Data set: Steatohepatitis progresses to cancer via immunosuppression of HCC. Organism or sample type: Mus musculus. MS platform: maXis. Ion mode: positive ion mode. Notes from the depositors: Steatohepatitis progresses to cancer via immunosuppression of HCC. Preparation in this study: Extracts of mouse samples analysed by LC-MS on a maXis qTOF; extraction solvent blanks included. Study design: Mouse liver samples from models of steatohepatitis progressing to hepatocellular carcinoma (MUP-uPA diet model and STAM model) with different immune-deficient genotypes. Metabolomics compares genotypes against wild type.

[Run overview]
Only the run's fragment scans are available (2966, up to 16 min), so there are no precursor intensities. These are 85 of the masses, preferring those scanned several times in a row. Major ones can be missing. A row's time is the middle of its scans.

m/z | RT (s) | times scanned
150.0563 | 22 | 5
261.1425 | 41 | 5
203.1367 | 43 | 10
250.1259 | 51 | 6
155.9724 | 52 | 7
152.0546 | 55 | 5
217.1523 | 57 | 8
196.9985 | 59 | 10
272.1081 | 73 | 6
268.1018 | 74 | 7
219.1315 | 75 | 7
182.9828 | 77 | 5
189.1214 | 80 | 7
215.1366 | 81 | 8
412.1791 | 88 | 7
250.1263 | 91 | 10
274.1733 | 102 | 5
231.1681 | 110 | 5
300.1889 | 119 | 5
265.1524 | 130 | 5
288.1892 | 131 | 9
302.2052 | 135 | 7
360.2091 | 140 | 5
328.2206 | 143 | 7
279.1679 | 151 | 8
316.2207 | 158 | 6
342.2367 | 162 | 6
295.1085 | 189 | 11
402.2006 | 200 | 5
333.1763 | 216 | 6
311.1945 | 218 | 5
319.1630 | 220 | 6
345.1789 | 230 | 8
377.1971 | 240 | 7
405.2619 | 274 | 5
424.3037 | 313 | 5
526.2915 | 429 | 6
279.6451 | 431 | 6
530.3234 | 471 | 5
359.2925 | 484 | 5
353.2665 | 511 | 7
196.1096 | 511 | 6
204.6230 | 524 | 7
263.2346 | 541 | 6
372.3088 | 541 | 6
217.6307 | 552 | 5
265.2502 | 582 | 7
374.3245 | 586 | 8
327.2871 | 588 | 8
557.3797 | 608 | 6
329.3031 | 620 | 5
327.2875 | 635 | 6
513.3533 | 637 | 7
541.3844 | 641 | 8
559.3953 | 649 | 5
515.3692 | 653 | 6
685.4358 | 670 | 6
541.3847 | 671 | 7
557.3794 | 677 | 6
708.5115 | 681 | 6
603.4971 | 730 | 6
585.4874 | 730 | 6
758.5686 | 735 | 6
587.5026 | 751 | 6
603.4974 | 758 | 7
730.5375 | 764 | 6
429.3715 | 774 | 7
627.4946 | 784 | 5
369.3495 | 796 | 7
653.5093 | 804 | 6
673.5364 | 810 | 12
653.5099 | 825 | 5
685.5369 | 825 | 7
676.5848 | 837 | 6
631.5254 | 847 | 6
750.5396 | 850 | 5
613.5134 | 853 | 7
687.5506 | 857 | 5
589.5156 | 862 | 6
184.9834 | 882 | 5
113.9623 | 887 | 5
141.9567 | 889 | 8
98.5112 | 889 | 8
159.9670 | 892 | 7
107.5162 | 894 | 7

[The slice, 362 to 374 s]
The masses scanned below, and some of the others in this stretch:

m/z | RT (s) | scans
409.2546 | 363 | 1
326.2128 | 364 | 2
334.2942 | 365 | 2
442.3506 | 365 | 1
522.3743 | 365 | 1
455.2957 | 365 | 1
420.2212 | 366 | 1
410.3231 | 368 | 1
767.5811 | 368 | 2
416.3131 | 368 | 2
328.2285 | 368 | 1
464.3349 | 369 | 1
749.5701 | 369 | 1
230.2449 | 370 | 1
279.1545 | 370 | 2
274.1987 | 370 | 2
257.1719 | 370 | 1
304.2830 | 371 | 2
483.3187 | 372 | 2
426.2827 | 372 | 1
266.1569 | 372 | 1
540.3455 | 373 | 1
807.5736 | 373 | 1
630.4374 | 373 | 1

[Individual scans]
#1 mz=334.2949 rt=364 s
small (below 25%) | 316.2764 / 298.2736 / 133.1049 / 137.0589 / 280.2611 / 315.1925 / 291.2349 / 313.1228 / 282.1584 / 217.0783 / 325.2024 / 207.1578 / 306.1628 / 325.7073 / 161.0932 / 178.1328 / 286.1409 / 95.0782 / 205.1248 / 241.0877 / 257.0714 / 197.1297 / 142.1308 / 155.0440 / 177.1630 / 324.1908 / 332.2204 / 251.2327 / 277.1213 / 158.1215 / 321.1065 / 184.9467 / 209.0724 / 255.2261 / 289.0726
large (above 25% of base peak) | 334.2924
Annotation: Tentative composition C18H40NO4+. A better scan would help confirm this.

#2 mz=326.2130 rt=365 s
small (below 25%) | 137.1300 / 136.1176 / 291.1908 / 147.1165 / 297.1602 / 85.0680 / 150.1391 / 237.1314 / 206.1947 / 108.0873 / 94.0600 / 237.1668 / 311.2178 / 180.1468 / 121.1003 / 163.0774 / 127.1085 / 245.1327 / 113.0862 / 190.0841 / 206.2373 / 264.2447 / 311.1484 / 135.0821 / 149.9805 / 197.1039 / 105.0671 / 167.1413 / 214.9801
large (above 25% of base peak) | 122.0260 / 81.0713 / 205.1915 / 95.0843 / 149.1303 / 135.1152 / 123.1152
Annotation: Tentative composition C18H32NO2S+. Confidence 0.78.
Possible structures for C18H31NO2S [M+H]+ (probability):
  0.22 CC(C)=CCCC(C)=CCCC(C)=CCNC(CS)C(=O)O
  0.22 S-farnesylcysteine, CC(C)=CCCC(C)=CCCC(C)=CCSCC(N)C(=O)O
  0.56 not listed
Assigned peaks:
  245.1327 C16H21S+
  237.1668 C15H25S+ (C3H7NO2 lost)
  205.1915 C15H25+
  167.1413 C11H19O+
  163.0774 C7H15O2S+
  149.1303 C11H17+
  147.1165 C11H15+
  137.1300 C10H17+
  135.1152 C10H15+
  135.0821 C6H15OS+
  123.1152 C9H15+
  122.0260 C3H8NO2S+
  121.1003 C9H13+
  95.0843 C7H11+

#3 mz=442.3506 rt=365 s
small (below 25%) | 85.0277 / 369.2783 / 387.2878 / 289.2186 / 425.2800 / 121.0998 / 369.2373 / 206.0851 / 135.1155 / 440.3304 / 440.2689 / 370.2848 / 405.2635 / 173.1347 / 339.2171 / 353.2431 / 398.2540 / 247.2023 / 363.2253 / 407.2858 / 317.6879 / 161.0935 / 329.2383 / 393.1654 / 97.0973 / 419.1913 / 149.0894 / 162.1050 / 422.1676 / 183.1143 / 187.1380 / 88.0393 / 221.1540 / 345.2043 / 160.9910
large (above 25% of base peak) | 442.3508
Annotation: [M+H]+ of CAR 18:1;O, C25H47NO5 (rule-based lipid annotation).
Assigned peaks:
  442.3508 C25H48NO5+ precursor
  183.1143 C14H15+
  161.0935 C11H13O+
  135.1155 C10H15+
  121.0998 C9H13+
  88.0393 C3H6NO2+
  85.0277 C4H5O2+

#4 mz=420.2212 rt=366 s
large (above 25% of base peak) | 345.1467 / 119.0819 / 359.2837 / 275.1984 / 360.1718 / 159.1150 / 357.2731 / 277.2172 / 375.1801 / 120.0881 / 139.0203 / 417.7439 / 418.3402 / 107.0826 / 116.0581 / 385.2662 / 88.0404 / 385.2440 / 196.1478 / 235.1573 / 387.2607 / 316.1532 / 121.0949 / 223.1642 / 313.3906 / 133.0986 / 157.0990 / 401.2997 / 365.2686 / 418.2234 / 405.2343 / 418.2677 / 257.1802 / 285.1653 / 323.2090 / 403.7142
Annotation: Small ions: 159.1150 C12H15+, 121.0949 C4H13N2O2+. No confident formula. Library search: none.

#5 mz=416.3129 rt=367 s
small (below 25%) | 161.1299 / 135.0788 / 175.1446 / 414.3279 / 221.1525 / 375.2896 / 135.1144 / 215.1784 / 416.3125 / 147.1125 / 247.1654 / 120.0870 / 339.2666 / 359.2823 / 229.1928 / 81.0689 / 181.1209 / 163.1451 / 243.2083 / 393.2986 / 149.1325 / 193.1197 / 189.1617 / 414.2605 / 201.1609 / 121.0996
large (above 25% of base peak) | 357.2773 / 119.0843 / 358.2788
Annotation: Composition C26H42NO3+; not identified further. A better scan would help confirm this. Confidence 0.96.
Assigned peaks:
  416.3125 C26H42NO3+ precursor
  357.2773 C24H37O2+ (C2H5NO lost)
  339.2666 C24H35O+ (C2H7NO2 lost)
  247.1654 C16H23O2+
  229.1928 C17H25+
  221.1525 C14H21O2+
  215.1784 C16H23+
  161.1299 C12H17+
  135.1144 C10H15+
  135.0788 C9H11O+
  119.0843 C9H11+
  81.0689 C6H9+

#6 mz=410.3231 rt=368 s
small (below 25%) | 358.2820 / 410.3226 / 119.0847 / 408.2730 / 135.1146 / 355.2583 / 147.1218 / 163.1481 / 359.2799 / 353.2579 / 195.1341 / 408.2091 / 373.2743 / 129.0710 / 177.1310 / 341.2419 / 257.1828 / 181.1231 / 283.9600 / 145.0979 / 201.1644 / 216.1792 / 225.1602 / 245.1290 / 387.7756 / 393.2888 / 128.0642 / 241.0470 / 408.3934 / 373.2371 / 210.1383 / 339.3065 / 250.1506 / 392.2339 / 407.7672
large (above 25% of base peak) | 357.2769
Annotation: Tentative composition C24H44NO4+. Confidence 0.84. Likely class: Steroids and steroid derivatives.
Possible structures for C24H40O4 [M+NH4]+ (probability):
  0.07 ChenoDeoxyCholic acid, CC(CCC(=O)O)C1CCC2C3C(O)CC4CC(O)CCC4(C)C3CCC12C
  0.05 Hyodeoxycholic acid, CC(CCC(=O)O)C1CCC2C3CC(O)C4CC(O)CCC4(C)C3CCC12C
  0.88 not listed
Assigned peaks:
  410.3226 C24H44NO4+ precursor
  357.2769 C24H37O2+ (2 H2O + NH3 lost)
  225.1602 C17H21+
  135.1146 C10H15+
  119.0847 C9H11+

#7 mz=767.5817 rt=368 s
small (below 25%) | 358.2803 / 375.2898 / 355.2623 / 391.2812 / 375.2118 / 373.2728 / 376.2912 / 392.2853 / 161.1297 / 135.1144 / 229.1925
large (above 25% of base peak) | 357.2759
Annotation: C48H79O7+; most likely C48H78O7 as [M+H]+. No structure assigned. Confidence 0.88. Likely class: Steroids and steroid derivatives.
Possible structures for C48H78O7 [M+H]+ (probability):
  0.12 CC(CCC(=O)OC1CCC2(C)C(C1)CC(O)C1C2CCC2(C)C(C(C)CCC(=O)O)CCC12)C1CCC2C3C(O)CC4CC(O)CCC4(C)C3CCC12C
  0.08 CC(CCC(=O)OC1CCC2(C)C(CCC3C2CC(O)C2(C)C(C(C)CCC(=O)O)CCC32)C1)C1CCC2C3CCC4CC(O)CCC4(C)C3CC(O)C12C
  0.03 CC(CCC(=O)O)C1CCC2C3C(O)CC4CC(OC(=O)CCC(C)C5CCC6C7CCC8CC(O)CCC8(C)C7CC(O)C56C)CCC4(C)C3CCC12C
  0.03 CC(CCC(=O)OC1CCC2(C)C(C1)CC(O)C1C2CCC2(C)C(C(C)CCC(=O)O)CCC12)C1CCC2C3CC(O)C4CC(O)CCC4(C)C3CCC12C
  0.03 CC(CCC(=O)OC1CC2CC(O)CCC2(C)C2CCC3(C)C(C(C)CCC(=O)O)CCC3C12)C1CCC2C3C(O)CC4CC(O)CCC4(C)C3CCC12C
  0.71 not listed
Assigned peaks:
  391.2812 C24H39O4+
  375.2118 C22H31O5+
  373.2728 C24H37O3+
  357.2759 C24H37O2+
  355.2623 C24H35O2+

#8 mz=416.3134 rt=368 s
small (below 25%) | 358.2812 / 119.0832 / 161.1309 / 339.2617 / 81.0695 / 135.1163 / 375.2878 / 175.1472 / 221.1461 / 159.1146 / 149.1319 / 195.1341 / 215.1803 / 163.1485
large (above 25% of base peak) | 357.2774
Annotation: Composition C26H42NO3+; not identified further. A better scan would help confirm this. Confidence 0.96.
Assigned peaks:
  375.2878 C24H39O3+ (C2H3N lost)
  357.2774 C24H37O2+ (C2H5NO lost)
  175.1472 C13H19+
  161.1309 C12H17+
  159.1146 C12H15+
  149.1319 C11H17+
  135.1163 C10H15+
  119.0832 C9H11+
  81.0695 C6H9+

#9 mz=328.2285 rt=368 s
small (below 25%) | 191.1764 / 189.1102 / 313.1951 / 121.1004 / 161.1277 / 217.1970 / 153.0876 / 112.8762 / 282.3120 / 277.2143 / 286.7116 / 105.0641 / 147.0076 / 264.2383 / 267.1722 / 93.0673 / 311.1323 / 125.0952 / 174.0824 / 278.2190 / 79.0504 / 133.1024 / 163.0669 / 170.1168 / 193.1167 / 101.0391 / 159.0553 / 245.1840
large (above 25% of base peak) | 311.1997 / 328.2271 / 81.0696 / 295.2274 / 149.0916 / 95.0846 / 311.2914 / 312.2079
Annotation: Neutral losses: NH3 to 311.1997. Small ions: 121.1004 C9H13+, 105.0641 C3H9N2O2+, 95.0846 C7H11+, 81.0696 C6H9+. Formula candidates: C21H30NO2+ 0.40; C18H34NO2S+ 0.26. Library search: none.

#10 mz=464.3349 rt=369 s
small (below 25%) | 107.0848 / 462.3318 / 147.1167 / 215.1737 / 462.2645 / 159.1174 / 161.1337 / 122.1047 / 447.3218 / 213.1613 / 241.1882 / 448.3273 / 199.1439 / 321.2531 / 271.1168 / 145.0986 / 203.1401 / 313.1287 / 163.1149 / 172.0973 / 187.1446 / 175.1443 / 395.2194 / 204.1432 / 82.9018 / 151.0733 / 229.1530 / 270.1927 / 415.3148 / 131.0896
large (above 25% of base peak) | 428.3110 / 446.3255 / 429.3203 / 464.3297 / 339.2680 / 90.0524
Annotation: Comes out with scan 3, and together they fit one molecule, C25H47NO5, as [M+H]+ there and [M+Na]+ here. From this scan alone: Composition C27H46NO5+; not identified further.

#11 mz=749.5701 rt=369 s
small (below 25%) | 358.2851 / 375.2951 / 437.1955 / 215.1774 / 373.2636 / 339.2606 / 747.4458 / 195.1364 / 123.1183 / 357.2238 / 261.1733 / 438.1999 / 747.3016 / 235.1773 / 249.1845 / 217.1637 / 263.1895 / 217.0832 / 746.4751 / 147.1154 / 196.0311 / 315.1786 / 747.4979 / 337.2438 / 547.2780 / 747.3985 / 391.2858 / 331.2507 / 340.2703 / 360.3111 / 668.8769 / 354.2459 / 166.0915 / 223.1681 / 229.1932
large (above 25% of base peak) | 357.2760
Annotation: Tentative composition C48H77O6+. Confidence 0.83.
Assigned peaks:
  357.2760 C24H37O2+
  357.2238 C19H33O6+
  249.1845 C16H25O2+
  215.1774 C16H23+
  195.1364 C12H19O2+

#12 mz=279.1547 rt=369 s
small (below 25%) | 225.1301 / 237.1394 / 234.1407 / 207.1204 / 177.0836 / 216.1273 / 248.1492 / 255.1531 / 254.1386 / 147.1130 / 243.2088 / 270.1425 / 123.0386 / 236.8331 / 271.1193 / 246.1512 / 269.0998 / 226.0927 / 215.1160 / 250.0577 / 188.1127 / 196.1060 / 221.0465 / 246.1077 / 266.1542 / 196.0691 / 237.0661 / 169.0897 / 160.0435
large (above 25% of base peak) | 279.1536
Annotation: Composition C14H24NaO4+; not identified further. Another ion of the same compound would help confirm this.

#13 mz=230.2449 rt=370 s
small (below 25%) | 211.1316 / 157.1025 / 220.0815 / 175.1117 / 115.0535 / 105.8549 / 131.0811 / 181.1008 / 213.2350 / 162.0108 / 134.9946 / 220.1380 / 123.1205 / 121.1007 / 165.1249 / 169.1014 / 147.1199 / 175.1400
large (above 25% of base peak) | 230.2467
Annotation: No confident formula. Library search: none.

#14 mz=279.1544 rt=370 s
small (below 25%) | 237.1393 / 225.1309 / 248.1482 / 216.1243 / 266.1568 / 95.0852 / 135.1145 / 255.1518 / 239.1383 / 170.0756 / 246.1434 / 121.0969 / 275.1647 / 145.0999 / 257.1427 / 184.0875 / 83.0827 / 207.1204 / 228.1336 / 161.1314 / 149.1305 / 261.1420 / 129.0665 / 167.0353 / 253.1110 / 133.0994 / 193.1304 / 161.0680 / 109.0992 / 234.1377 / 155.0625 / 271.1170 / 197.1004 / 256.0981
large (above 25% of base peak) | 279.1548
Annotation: Composition C14H24NaO4+; not identified further. Another ion of the same compound would help confirm this.

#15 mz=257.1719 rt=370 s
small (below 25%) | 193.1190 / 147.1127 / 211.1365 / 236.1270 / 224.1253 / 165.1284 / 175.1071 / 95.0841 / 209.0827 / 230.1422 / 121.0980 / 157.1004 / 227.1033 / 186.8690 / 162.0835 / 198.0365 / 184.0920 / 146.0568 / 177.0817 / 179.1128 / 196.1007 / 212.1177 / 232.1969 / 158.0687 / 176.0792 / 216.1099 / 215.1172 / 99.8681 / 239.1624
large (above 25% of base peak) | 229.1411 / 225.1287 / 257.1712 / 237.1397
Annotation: Tentative composition C14H25O4+. A better scan would help confirm this.

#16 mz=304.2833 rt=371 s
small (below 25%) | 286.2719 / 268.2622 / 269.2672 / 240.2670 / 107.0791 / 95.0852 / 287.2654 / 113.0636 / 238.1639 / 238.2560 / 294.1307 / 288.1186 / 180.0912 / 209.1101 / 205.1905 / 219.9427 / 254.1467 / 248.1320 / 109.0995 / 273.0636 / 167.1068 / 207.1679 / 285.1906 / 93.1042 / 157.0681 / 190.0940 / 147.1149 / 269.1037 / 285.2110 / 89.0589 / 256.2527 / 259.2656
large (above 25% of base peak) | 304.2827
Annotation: Tentative composition C17H38NO3+.

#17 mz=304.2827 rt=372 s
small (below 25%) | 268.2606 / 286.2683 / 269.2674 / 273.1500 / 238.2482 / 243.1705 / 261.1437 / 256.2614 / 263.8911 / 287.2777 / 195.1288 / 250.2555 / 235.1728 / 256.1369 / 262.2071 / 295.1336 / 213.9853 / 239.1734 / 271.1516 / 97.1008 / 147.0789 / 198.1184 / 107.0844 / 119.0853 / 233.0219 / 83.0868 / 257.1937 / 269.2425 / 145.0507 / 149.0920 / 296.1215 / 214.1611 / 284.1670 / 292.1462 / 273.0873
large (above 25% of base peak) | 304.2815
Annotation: Tentative composition C17H38NO3+.

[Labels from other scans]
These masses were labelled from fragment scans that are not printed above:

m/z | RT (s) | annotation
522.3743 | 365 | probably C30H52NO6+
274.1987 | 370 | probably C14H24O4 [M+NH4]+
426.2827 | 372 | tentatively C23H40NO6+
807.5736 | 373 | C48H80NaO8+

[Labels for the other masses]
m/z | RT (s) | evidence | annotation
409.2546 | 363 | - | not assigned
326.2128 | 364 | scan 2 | tentatively C18H32NO2S+
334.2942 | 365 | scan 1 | tentatively C18H40NO4+
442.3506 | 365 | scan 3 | CAR 18:1;O, C25H47NO5 [M+H]+
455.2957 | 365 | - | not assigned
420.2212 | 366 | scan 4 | not assigned
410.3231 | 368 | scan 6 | tentatively C24H44NO4+
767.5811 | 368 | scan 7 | probably C48H78O7 [M+H]+
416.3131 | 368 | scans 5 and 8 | probably C26H42NO3+
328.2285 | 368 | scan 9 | not assigned
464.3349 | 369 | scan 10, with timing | probably C27H46NO5+, though it may just be [M+Na]+ of the molecule that gives 442.3506 (CAR 18:1;O)
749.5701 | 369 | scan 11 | tentatively C48H77O6+
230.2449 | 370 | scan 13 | not assigned
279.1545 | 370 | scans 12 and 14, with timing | probably [M+Na]+ of the molecule that gives 274.1987 (C14H24O4)
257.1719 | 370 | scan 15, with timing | probably [M+H]+ of the molecule that gives 274.1987 (C14H24O4)
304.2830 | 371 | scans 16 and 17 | tentatively C17H38NO3+
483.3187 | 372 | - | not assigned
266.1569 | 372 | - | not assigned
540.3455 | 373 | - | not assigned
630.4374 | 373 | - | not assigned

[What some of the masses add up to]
- At 370 s, 3 masses probably come from one molecule, C14H24O4: 274.1987 [M+NH4]+, 257.1719 [M+H]+ and 279.1545 [M+Na]+.